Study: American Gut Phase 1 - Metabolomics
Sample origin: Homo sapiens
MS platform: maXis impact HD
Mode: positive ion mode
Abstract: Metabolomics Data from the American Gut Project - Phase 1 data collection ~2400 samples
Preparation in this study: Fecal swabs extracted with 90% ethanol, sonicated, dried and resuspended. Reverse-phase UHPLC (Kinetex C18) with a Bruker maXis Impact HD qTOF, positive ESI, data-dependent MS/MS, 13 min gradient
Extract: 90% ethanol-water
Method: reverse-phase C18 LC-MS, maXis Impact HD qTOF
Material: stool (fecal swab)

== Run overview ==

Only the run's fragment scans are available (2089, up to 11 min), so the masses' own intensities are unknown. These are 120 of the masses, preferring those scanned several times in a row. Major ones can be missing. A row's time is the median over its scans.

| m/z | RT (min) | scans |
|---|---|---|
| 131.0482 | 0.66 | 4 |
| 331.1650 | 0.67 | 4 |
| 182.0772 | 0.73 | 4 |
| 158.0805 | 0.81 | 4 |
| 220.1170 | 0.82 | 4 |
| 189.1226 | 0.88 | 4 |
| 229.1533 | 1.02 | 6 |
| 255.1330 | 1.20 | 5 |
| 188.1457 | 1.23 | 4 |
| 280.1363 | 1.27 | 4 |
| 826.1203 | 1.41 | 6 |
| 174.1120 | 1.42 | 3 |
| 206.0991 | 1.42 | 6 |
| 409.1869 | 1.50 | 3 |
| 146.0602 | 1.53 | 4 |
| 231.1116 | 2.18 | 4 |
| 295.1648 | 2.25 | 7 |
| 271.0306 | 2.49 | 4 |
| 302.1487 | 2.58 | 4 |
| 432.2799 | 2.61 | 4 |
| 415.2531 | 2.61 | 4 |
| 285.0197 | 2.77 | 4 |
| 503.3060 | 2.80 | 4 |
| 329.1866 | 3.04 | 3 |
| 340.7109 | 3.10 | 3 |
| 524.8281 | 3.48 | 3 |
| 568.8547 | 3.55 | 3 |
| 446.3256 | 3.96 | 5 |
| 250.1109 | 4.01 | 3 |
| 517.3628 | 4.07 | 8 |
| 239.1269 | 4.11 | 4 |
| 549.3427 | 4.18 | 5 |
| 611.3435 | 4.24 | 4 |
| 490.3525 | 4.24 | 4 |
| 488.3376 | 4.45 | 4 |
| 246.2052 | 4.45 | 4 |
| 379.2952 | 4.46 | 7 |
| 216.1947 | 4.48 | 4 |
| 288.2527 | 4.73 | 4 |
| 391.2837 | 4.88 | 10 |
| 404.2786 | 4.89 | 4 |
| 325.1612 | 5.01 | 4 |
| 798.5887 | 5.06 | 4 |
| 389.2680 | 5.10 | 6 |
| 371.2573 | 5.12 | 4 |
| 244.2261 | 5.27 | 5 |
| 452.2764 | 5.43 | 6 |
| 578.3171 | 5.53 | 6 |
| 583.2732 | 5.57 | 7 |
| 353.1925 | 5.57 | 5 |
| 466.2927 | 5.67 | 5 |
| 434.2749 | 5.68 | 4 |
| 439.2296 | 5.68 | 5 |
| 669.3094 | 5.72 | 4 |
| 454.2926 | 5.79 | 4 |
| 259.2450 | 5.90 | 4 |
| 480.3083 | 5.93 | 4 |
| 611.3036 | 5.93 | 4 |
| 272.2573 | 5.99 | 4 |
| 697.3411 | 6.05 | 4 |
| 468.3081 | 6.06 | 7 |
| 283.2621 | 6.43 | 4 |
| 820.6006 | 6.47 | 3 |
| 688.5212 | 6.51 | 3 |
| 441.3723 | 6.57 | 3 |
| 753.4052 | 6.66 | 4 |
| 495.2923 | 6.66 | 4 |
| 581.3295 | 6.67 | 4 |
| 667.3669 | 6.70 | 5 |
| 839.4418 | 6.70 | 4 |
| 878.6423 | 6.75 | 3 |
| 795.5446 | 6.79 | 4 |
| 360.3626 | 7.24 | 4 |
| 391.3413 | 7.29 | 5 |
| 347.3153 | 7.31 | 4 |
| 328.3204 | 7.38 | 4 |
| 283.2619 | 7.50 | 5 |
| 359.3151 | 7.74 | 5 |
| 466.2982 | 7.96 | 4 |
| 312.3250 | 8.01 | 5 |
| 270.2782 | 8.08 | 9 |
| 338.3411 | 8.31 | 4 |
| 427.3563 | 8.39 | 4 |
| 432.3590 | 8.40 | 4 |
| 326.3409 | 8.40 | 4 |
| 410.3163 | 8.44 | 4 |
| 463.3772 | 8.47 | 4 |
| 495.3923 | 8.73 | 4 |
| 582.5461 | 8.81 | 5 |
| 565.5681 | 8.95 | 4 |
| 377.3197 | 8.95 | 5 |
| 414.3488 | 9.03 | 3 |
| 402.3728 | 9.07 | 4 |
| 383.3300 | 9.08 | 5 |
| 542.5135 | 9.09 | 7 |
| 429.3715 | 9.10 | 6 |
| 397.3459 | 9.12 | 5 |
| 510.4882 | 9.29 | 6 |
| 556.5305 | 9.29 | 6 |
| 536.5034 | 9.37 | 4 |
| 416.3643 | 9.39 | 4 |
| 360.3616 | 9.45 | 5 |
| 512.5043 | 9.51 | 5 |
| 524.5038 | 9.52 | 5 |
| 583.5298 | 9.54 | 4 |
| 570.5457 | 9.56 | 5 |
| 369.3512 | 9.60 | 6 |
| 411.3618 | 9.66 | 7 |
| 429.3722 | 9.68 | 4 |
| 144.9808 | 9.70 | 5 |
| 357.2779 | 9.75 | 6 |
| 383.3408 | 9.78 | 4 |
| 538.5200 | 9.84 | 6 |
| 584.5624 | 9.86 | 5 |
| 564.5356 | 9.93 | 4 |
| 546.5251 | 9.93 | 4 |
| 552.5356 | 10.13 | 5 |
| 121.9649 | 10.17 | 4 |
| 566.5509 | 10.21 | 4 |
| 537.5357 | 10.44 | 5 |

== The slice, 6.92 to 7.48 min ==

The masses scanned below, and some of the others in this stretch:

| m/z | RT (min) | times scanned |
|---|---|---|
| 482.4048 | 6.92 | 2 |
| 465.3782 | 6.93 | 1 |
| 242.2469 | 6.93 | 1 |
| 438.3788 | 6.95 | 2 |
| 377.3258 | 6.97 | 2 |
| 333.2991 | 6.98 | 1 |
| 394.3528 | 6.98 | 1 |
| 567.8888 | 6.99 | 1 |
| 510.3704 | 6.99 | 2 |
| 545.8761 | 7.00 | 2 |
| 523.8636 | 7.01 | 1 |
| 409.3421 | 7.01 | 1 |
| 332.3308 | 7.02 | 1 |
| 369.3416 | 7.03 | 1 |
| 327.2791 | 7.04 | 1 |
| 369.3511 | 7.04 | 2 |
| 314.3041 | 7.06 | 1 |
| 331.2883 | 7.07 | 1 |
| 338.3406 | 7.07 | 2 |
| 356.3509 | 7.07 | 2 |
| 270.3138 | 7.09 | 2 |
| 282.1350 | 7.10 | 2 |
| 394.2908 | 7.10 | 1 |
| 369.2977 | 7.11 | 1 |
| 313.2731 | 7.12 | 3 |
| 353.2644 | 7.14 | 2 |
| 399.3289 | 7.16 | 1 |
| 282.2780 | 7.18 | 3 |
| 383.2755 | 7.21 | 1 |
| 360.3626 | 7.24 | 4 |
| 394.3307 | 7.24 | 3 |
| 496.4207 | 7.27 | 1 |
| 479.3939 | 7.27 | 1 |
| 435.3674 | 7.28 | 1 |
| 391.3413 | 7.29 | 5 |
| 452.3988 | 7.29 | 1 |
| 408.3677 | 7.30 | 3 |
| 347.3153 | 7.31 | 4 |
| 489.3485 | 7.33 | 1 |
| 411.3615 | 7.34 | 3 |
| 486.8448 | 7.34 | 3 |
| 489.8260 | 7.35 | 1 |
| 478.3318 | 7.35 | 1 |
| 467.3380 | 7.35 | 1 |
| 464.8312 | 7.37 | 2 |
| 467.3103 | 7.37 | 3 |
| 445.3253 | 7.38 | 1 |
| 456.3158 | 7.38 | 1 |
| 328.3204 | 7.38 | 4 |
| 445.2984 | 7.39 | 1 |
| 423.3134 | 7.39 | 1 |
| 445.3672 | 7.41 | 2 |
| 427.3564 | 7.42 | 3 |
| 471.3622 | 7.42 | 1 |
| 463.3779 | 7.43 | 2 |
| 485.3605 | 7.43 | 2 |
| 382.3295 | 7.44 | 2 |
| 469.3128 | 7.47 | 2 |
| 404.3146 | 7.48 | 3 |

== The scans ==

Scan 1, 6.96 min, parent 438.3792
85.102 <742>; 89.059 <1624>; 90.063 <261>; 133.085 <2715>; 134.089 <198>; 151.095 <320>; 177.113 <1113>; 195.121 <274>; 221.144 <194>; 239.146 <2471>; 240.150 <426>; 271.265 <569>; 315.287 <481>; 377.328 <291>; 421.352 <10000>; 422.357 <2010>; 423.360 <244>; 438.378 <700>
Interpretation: Ion C23H52NO6+, likely [M+NH4]+ of C23H48O6; structure open. Estimated probability 0.96. Class: Organooxygen compounds.
Chance of each structure for C23H48O6 [M+NH4]+: 2-[2-[2-[2-(2-tridecoxyethoxy)ethoxy]ethoxy]ethoxy]ethanol, CCCCCCCCCCCCCOCCOCCOCCOCCOCCO (0.37); CCCCCCCCCCC(C)COCCOCCOCCOCCOCCO (in silico) (0.03); not listed (0.60)
Peak formulas, by exact mass: 85.102 = C6H13+; 239.146 = C10H23O6+; 421.352 = C23H49O6+ (loss of NH3); 438.378 = C23H52NO6+ (precursor)

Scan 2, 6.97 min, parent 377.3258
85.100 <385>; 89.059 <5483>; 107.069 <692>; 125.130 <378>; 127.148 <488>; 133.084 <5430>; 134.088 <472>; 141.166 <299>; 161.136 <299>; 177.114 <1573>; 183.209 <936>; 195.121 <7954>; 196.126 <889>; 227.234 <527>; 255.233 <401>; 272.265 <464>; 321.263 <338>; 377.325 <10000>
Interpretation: Ion C21H45O5+, likely [M+H]+ of C21H44O5; structure open. Estimated probability 0.96. Class: Organooxygen compounds.
Chance of each structure for C21H44O5 [M+H]+: 2-[2-[2-(2-tridecoxyethoxy)ethoxy]ethoxy]ethanol, CCCCCCCCCCCCCOCCOCCOCCOCCO (0.43); 2-[2-[2-[2-(11-methyldodecoxy)ethoxy]ethoxy]ethoxy]ethanol, CC(C)CCCCCCCCCCOCCOCCOCCOCCO (0.05); not listed (0.52)
Peak formulas, by exact mass: 85.100 = C6H13+; 107.069 = C4H11O3+; 127.148 = C9H19+; 183.209 = C13H27+; 195.121 = C8H19O5+; 227.234 = C15H31O+; 321.263 = C17H37O5+ (loss of C4H8); 377.325 = C21H45O5+ (precursor)

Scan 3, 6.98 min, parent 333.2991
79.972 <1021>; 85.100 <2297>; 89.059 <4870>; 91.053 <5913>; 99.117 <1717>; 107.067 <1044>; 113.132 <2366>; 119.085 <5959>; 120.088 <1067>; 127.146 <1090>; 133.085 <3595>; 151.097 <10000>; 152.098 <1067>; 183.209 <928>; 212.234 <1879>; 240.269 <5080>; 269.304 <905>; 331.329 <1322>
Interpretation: Ion C19H41O4+, likely [M+H]+ of C19H40O4; structure open. Estimated probability 0.95. Class: Organooxygen compounds.
Chance of each structure for C19H40O4 [M+H]+: 2-[2-(2-tridecoxyethoxy)ethoxy]ethanol, CCCCCCCCCCCCCOCCOCCOCCO (0.38); not listed (0.62)
Peak formulas, by exact mass: 85.100 = C6H13+; 91.053 = C7H7+; 99.117 = C7H15+; 113.132 = C8H17+; 119.085 = C9H11+; 127.146 = C9H19+; 183.209 = C13H27+

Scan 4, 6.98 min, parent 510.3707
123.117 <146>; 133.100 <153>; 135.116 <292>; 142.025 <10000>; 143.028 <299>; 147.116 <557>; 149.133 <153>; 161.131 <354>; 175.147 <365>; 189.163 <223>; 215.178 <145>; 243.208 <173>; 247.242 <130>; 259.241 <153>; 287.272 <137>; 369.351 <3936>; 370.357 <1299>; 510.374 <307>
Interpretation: [M+H]+ of C29H52NO4P; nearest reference CC(C)CCCC(C)C1CCC2C3CC=C4CC(OP(=O)(O)OCCN)CCC4(C)C3CCC12C, or a close isomer.
Peak formulas, by exact mass: 123.117 = C9H15+; 133.100 = C10H13+; 135.116 = C10H15+; 142.025 = C2H9NO4P+; 147.116 = C11H15+; 149.133 = C11H17+; 161.131 = C12H17+; 175.147 = C13H19+; 189.163 = C14H21+; 215.178 = C16H23+; 243.208 = C18H27+; 247.242 = C18H31+; 259.241 = C19H31+; 287.272 = C21H35+; 369.351 = C27H45+

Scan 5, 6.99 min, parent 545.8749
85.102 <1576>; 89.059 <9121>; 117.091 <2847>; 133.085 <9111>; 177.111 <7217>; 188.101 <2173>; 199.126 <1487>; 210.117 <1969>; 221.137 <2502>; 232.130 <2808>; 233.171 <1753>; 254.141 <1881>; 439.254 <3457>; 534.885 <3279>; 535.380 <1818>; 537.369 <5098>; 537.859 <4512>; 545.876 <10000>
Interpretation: Low-mass fragments fit 89.059 C4H9O2+, 85.102 C6H13+. Formula: undetermined. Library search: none.

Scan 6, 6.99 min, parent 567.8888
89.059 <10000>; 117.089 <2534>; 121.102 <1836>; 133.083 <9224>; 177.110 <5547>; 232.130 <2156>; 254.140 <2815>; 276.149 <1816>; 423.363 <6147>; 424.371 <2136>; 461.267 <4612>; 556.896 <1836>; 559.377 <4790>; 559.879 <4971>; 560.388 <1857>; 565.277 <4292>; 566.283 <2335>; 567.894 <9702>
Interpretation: Low-mass fragments fit 121.102 C9H13+, 89.059 C4H9O2+. Formula: undetermined. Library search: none.

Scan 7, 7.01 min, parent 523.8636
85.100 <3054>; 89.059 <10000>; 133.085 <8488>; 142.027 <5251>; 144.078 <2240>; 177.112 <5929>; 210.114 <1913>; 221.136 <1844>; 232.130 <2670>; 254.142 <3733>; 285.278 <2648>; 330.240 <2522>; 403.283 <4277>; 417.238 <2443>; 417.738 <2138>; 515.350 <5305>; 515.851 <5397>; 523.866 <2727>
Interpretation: Low-mass fragments fit 89.059 C4H9O2+, 85.100 C6H13+. Formula: undetermined. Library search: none.

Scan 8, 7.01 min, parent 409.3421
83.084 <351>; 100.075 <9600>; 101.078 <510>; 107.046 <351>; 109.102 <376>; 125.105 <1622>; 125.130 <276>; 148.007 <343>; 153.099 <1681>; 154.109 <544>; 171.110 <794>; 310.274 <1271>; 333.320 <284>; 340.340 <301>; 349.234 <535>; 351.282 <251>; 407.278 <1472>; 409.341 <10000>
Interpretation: Tentative composition C24H45N2O3+. Estimated probability 0.58.
Peak formulas, by exact mass: 100.075 = C5H10NO+; 125.105 = C7H13N2+; 310.274 = C19H36NO2+ (loss of C5H9NO); 409.341 = C24H45N2O3+ (precursor)

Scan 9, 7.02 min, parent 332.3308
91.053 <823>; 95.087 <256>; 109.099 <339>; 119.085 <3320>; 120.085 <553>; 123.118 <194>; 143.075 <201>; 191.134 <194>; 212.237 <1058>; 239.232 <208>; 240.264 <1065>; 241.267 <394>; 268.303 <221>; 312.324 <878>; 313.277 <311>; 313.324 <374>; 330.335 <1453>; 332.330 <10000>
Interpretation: Tentative composition C23H42N+. Estimated probability 0.86.
Peak formulas, by exact mass: 91.053 = C7H7+; 119.085 = C9H11+; 212.237 = C14H30N+; 332.330 = C23H42N+ (precursor)

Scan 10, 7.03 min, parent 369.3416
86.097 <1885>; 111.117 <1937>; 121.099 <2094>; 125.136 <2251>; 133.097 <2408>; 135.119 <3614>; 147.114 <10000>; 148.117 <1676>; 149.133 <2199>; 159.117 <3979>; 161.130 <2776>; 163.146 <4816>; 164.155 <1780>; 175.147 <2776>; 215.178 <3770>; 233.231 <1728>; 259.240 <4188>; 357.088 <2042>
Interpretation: Low-mass fragments fit 111.117 C8H15+. Formula: undetermined. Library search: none.

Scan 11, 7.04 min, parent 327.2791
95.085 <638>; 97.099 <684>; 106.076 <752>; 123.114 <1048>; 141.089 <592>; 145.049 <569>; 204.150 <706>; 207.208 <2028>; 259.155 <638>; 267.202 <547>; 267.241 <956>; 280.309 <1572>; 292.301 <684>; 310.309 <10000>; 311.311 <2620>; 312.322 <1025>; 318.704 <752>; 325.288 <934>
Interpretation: Low-mass fragments fit 97.099 C7H13+, 95.085 C7H11+. Formula: undetermined. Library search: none.

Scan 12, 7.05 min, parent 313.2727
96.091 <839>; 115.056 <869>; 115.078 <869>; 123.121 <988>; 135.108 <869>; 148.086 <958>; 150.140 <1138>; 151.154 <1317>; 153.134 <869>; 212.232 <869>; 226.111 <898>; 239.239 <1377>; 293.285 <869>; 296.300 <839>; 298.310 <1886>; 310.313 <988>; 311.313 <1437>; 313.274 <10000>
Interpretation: Ion formula C19H37O3+; adduct and structure open. A better scan would help confirm this.

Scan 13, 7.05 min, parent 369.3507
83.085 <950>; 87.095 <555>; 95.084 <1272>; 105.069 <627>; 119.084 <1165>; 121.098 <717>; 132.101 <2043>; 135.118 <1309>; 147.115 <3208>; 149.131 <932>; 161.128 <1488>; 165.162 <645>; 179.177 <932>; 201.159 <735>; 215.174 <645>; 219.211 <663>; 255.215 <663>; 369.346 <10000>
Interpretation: Low-mass fragments fit 83.085 C6H11+. Formula: undetermined. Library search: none.

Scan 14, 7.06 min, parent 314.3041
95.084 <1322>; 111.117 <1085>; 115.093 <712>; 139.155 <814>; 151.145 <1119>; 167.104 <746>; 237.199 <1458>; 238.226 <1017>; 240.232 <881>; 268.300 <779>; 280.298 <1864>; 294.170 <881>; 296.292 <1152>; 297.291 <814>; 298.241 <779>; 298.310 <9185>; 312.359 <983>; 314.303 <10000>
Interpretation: Ion formula C19H40NO2+; adduct and structure open.

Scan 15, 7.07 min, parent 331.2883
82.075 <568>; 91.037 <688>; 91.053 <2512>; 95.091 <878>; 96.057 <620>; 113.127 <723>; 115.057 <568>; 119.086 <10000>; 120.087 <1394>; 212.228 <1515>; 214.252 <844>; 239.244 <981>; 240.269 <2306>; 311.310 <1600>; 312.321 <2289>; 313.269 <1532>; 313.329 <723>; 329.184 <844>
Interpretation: Low-mass fragments fit 119.086 C9H11+, 91.037 C3H7O3+. Formula: undetermined. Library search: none.

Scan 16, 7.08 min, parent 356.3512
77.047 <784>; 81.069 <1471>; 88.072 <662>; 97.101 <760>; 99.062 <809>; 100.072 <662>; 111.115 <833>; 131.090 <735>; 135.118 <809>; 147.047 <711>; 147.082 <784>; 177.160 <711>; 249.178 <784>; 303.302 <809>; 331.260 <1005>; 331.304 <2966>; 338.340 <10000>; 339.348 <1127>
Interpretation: Ion formula C22H46NO2+; adduct and structure open. Estimated probability 0.97.
Peak formulas, by exact mass: 81.069 = C6H9+; 97.101 = C7H13+; 111.115 = C8H15+; 303.302 = C22H39+ (loss of 2 H2O + NH3); 338.340 = C22H44NO+ (loss of H2O)

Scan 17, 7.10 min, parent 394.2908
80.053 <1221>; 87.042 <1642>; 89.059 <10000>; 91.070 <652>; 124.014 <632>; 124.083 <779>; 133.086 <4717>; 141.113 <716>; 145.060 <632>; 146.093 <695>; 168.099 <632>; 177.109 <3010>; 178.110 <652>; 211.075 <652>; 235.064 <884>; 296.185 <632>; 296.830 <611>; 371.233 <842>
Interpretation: Tentative composition C23H40NO4+. A better scan would help confirm this. Estimated probability 0.70.
Peak formulas, by exact mass: 296.185 = C16H26NO4+ (loss of C7H14)

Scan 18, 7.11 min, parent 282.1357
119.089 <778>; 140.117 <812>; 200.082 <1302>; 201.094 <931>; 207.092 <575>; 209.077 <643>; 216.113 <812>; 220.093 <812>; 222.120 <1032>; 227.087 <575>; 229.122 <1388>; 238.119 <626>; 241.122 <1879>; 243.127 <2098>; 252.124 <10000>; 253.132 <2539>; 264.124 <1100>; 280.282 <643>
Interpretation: Losses from the precursor: H2O to 264.124, CH2O to 252.124. Tentative formulas, best first: C14H21ClN3O+ 0.48; C13H21N3O2P+ 0.09. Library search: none.

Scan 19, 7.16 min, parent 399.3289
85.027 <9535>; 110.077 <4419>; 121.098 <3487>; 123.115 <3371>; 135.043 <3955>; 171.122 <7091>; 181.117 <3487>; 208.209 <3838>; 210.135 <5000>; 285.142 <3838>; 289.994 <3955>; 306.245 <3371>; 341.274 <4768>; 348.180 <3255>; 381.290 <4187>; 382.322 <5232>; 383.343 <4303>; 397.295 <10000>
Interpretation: Tentative composition C23H44NO4+. The selected precursor is its M+1 isotope peak.

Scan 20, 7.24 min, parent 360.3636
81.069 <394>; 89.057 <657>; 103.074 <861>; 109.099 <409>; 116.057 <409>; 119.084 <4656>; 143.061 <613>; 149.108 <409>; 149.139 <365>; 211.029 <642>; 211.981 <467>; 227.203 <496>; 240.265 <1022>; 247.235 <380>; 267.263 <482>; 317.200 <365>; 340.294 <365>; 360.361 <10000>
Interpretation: Tentative composition C25H46N+. A better scan would help confirm this.

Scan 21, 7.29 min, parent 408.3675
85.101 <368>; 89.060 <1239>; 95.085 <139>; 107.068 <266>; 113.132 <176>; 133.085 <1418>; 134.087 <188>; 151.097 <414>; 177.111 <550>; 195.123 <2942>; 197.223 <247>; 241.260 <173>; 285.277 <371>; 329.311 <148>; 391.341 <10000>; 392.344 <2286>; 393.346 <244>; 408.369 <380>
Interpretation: Tentatively 2-[2-[2-(2-tetradecoxyethoxy)ethoxy]ethoxy]ethanol, CCCCCCCCCCCCCCOCCOCCOCCOCCO or a related isomer (C22H46O5, [M+NH4]+). Estimated probability 0.62.
Peak formulas, by exact mass: 151.097 = C6H15O4+; 195.123 = C8H19O5+; 391.341 = C22H47O5+ (loss of NH3); 408.369 = C22H50NO5+ (precursor)

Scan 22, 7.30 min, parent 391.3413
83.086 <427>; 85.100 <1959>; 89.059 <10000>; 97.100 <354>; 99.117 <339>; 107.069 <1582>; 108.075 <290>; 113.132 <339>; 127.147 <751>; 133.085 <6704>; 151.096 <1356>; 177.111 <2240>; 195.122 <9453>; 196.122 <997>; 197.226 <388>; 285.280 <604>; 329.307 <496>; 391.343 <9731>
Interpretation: Elutes with scan 21, and together they fit one molecule, C22H46O5, as [M+NH4]+ there and [M+H]+ here. The ion is then C22H47O5+.
Peak formulas, by exact mass: 83.086 = C6H11+; 85.100 = C6H13+; 107.069 = C4H11O3+; 127.147 = C9H19+; 151.096 = C6H15O4+; 195.122 = C8H19O5+; 391.343 = C22H47O5+ (precursor)

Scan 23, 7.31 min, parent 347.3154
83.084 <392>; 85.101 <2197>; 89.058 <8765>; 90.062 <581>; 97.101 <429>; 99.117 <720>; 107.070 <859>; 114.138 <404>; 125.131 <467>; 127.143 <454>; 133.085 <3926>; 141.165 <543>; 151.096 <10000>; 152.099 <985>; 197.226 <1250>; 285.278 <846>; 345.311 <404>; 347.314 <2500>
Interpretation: Likely 2-[2-(2-tetradecoxyethoxy)ethoxy]ethanol, CCCCCCCCCCCCCCOCCOCCOCCO or a close isomer (C20H42O4, [M+H]+). Estimated probability 0.70.
Peak formulas, by exact mass: 85.101 = C6H13+; 97.101 = C7H13+; 99.117 = C7H15+; 107.070 = C4H11O3+; 125.131 = C9H17+; 151.096 = C6H15O4+; 197.226 = C14H29+; 285.278 = C18H37O2+ (loss of C2H6O2); 347.314 = C20H43O4+ (precursor)

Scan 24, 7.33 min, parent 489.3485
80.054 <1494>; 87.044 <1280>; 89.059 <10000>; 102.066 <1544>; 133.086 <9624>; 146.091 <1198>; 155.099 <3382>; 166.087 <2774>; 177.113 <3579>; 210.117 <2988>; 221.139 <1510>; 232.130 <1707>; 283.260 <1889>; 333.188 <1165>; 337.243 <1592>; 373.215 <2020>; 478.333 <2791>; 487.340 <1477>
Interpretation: Low-mass fragments fit 89.059 C4H9O2+, 87.044 C4H7O2+. Formula: undetermined. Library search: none.

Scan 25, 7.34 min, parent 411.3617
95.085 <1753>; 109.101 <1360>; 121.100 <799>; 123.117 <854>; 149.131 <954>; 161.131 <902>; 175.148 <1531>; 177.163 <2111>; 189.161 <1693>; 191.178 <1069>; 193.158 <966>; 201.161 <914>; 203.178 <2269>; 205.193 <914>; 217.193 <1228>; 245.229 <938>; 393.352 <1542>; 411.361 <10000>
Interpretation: Ion C29H47O+, likely [M+H]+ of C29H46O; structure open. Estimated probability 0.85. Class: Prenol lipids.
Chance of each structure for C29H46O [M+H]+: CC1(C)CCC2CCC3(C)C(=CCC4C5(C)CCC(=O)C(C)(C)C5CCC43C)C2C1 (0.29); CC1CCC2(C)CCC3(C)C(=CCC4C5(C)CCC(=O)C(C)C5CCC43C)C2C1C (0.03); not listed (0.68)
Peak formulas, by exact mass: 95.085 = C7H11+; 109.101 = C8H13+; 121.100 = C9H13+; 123.117 = C9H15+; 149.131 = C11H17+; 161.131 = C12H17+; 175.148 = C13H19+; 177.163 = C13H21+; 189.161 = C14H21+; 191.178 = C14H23+; 193.158 = C13H21O+; 201.161 = C15H21+; 203.178 = C15H23+; 205.193 = C15H25+; 217.193 = C16H25+; 393.352 = C29H45+ (loss of H2O); 411.361 = C29H47O+ (precursor)

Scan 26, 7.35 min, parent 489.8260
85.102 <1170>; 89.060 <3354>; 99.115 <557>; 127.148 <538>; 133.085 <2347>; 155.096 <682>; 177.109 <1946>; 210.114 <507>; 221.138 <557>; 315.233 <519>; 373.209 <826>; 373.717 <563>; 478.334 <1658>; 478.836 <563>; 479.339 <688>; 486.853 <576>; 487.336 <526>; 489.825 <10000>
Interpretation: Low-mass fragments fit 127.148 C9H19+, 99.115 C7H15+, 89.060 C4H9O2+. Formula: undetermined. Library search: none.

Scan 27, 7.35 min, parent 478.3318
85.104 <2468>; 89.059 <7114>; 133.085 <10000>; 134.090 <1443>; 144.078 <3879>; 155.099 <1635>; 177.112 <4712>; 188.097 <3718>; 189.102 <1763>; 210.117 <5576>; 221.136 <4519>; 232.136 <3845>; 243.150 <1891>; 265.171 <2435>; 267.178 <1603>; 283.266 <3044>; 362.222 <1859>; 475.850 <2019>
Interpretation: Low-mass fragments fit 89.059 C4H9O2+. Formula: undetermined. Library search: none.

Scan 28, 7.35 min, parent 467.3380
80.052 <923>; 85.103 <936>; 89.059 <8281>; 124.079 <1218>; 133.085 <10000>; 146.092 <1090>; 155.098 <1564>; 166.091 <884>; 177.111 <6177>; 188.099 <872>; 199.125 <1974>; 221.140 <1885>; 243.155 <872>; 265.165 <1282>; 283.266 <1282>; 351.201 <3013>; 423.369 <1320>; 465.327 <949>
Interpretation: Tentative composition C27H47O6+. A better scan would help confirm this. Estimated probability 0.79.
Peak formulas, by exact mass: 265.165 = C12H25O6+

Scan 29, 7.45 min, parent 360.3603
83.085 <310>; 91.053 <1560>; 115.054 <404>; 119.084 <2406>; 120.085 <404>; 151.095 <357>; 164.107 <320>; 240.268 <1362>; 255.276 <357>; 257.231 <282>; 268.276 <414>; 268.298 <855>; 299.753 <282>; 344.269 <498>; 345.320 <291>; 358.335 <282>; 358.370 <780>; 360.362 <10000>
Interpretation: Ion formula C25H46N+; adduct and structure open. Estimated probability 0.99. Class: Benzene and substituted derivatives.
Peak formulas, by exact mass: 83.085 = C6H11+; 91.053 = C7H7+; 119.084 = C9H11+; 240.268 = C16H34N+; 268.298 = C18H38N+ (loss of C7H8); 360.362 = C25H46N+ (precursor)

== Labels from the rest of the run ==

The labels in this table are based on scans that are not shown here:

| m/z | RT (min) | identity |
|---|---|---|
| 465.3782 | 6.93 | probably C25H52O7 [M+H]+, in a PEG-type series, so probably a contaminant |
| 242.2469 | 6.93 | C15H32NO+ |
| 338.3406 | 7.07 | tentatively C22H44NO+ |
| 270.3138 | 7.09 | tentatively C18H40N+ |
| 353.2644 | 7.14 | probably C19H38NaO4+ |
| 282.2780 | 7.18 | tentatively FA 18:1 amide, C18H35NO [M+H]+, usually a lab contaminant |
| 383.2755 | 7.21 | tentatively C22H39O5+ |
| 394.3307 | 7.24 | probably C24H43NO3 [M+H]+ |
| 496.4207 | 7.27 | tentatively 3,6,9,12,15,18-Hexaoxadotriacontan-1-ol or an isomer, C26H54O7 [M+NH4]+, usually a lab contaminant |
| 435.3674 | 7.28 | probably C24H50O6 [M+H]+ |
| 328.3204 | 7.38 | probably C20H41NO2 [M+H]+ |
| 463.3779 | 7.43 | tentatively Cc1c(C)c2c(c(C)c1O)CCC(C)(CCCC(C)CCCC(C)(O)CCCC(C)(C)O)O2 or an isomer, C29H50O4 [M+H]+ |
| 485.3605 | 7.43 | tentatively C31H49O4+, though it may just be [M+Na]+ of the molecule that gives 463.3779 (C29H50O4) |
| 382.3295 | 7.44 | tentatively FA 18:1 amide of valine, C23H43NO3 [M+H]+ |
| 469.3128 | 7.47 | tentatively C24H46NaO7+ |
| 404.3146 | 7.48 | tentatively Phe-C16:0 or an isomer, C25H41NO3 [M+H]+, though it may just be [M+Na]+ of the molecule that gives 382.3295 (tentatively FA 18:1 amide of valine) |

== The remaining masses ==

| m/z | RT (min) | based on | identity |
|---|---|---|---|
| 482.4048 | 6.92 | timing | probably [M+NH4]+ of the molecule that gives 465.3782 (C25H52O7), in a PEG-type series, so probably a contaminant |
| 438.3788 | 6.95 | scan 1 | probably C23H48O6 [M+NH4]+, in a PEG-type series, so probably a contaminant |
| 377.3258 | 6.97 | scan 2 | probably C21H44O5 [M+H]+, in a PEG-type series, so probably a contaminant |
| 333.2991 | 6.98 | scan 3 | probably C19H40O4 [M+H]+, in a PEG-type series, so probably a contaminant |
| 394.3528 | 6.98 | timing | probably [M+NH4]+ of the molecule that gives 377.3258 (C21H44O5), in a PEG-type series, so probably a contaminant |
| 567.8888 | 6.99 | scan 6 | unknown |
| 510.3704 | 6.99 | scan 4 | tentatively CC(C)CCCC(C)C1CCC2C3CC=C4CC(OP(=O)(O)OCCN)CCC4(C)C3CCC12C or an isomer, C29H52NO4P [M+H]+ |
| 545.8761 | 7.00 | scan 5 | unknown |
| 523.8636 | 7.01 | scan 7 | unknown |
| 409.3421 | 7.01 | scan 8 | tentatively C24H45N2O3+ |
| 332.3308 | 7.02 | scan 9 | tentatively C23H42N+ |
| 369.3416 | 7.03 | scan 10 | unknown |
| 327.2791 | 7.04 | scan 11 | unknown |
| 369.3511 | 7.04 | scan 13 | unknown |
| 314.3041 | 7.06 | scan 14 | probably C19H40NO2+ |
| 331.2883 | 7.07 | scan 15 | unknown |
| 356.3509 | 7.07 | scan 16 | C22H46NO2+ |
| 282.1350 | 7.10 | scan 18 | unknown |
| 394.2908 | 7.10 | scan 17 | tentatively C23H40NO4+ |
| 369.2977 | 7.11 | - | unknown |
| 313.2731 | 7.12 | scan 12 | probably C19H37O3+ |
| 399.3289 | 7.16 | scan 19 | perhaps an isotope peak of C23H44NO4+ |
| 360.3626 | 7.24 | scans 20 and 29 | tentatively C25H46N+ |
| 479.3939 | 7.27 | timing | probably [M+H]+ of the molecule that gives 496.4207 (tentatively 3,6,9,12,15,18-Hexaoxadotriacontan-1-ol or an isomer), usually a lab contaminant |
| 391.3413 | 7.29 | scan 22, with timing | probably [M+H]+ of the molecule that gives 408.3677 (C22H46O5), usually a lab contaminant |
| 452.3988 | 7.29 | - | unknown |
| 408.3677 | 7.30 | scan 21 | tentatively 2-[2-[2-(2-tetradecoxyethoxy)ethoxy]ethoxy]ethanol or an isomer, C22H46O5 [M+NH4]+, usually a lab contaminant |
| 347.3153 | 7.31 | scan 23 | likely 2-[2-(2-tetradecoxyethoxy)ethoxy]ethanol or an isomer, C20H42O4 [M+H]+, usually a lab contaminant |
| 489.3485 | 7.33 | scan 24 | unknown |
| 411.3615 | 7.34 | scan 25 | probably C29H46O [M+H]+ |
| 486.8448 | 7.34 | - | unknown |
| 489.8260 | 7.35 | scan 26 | unknown |
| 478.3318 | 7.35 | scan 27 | unknown |
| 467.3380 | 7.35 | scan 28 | tentatively C27H47O6+ |
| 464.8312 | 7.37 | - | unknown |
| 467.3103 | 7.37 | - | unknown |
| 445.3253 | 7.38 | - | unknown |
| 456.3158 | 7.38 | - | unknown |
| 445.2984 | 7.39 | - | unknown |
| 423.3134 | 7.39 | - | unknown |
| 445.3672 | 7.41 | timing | probably [M+H-H2O]+ of the molecule that gives 463.3779 (C29H50O4) |
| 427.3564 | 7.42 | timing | probably [M+H-2H2O]+ of the molecule that gives 463.3779 (C29H50O4) |
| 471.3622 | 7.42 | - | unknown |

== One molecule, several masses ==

- At 6.93 min, 2 masses probably come from one molecule, C25H52O7, in a PEG-type series, so probably a contaminant: 465.3782 [M+H]+ and 482.4048 [M+NH4]+.
- At 6.97 min, 2 masses probably come from one molecule, C21H44O5, in a PEG-type series, so probably a contaminant: 377.3258 [M+H]+ and 394.3528 [M+NH4]+.
- At 7.27 min, 2 masses probably come from one molecule, tentatively 3,6,9,12,15,18-Hexaoxadotriacontan-1-ol or an isomer (C26H54O7), usually a lab contaminant: 496.4207 [M+NH4]+ and 479.3939 [M+H]+.
- At 7.30 min, 2 masses probably come from one molecule, tentatively 2-[2-[2-(2-tetradecoxyethoxy)ethoxy]ethoxy]ethanol or an isomer (C22H46O5), usually a lab contaminant: 408.3677 [M+NH4]+ and 391.3413 [M+H]+.
- At 7.43 min, 3 masses probably come from one molecule, tentatively Cc1c(C)c2c(c(C)c1O)CCC(C)(CCCC(C)CCCC(C)(O)CCCC(C)(C)O)O2 or an isomer (C29H50O4): 463.3779 [M+H]+, 445.3672 [M+H-H2O]+ and 427.3564 [M+H-2H2O]+.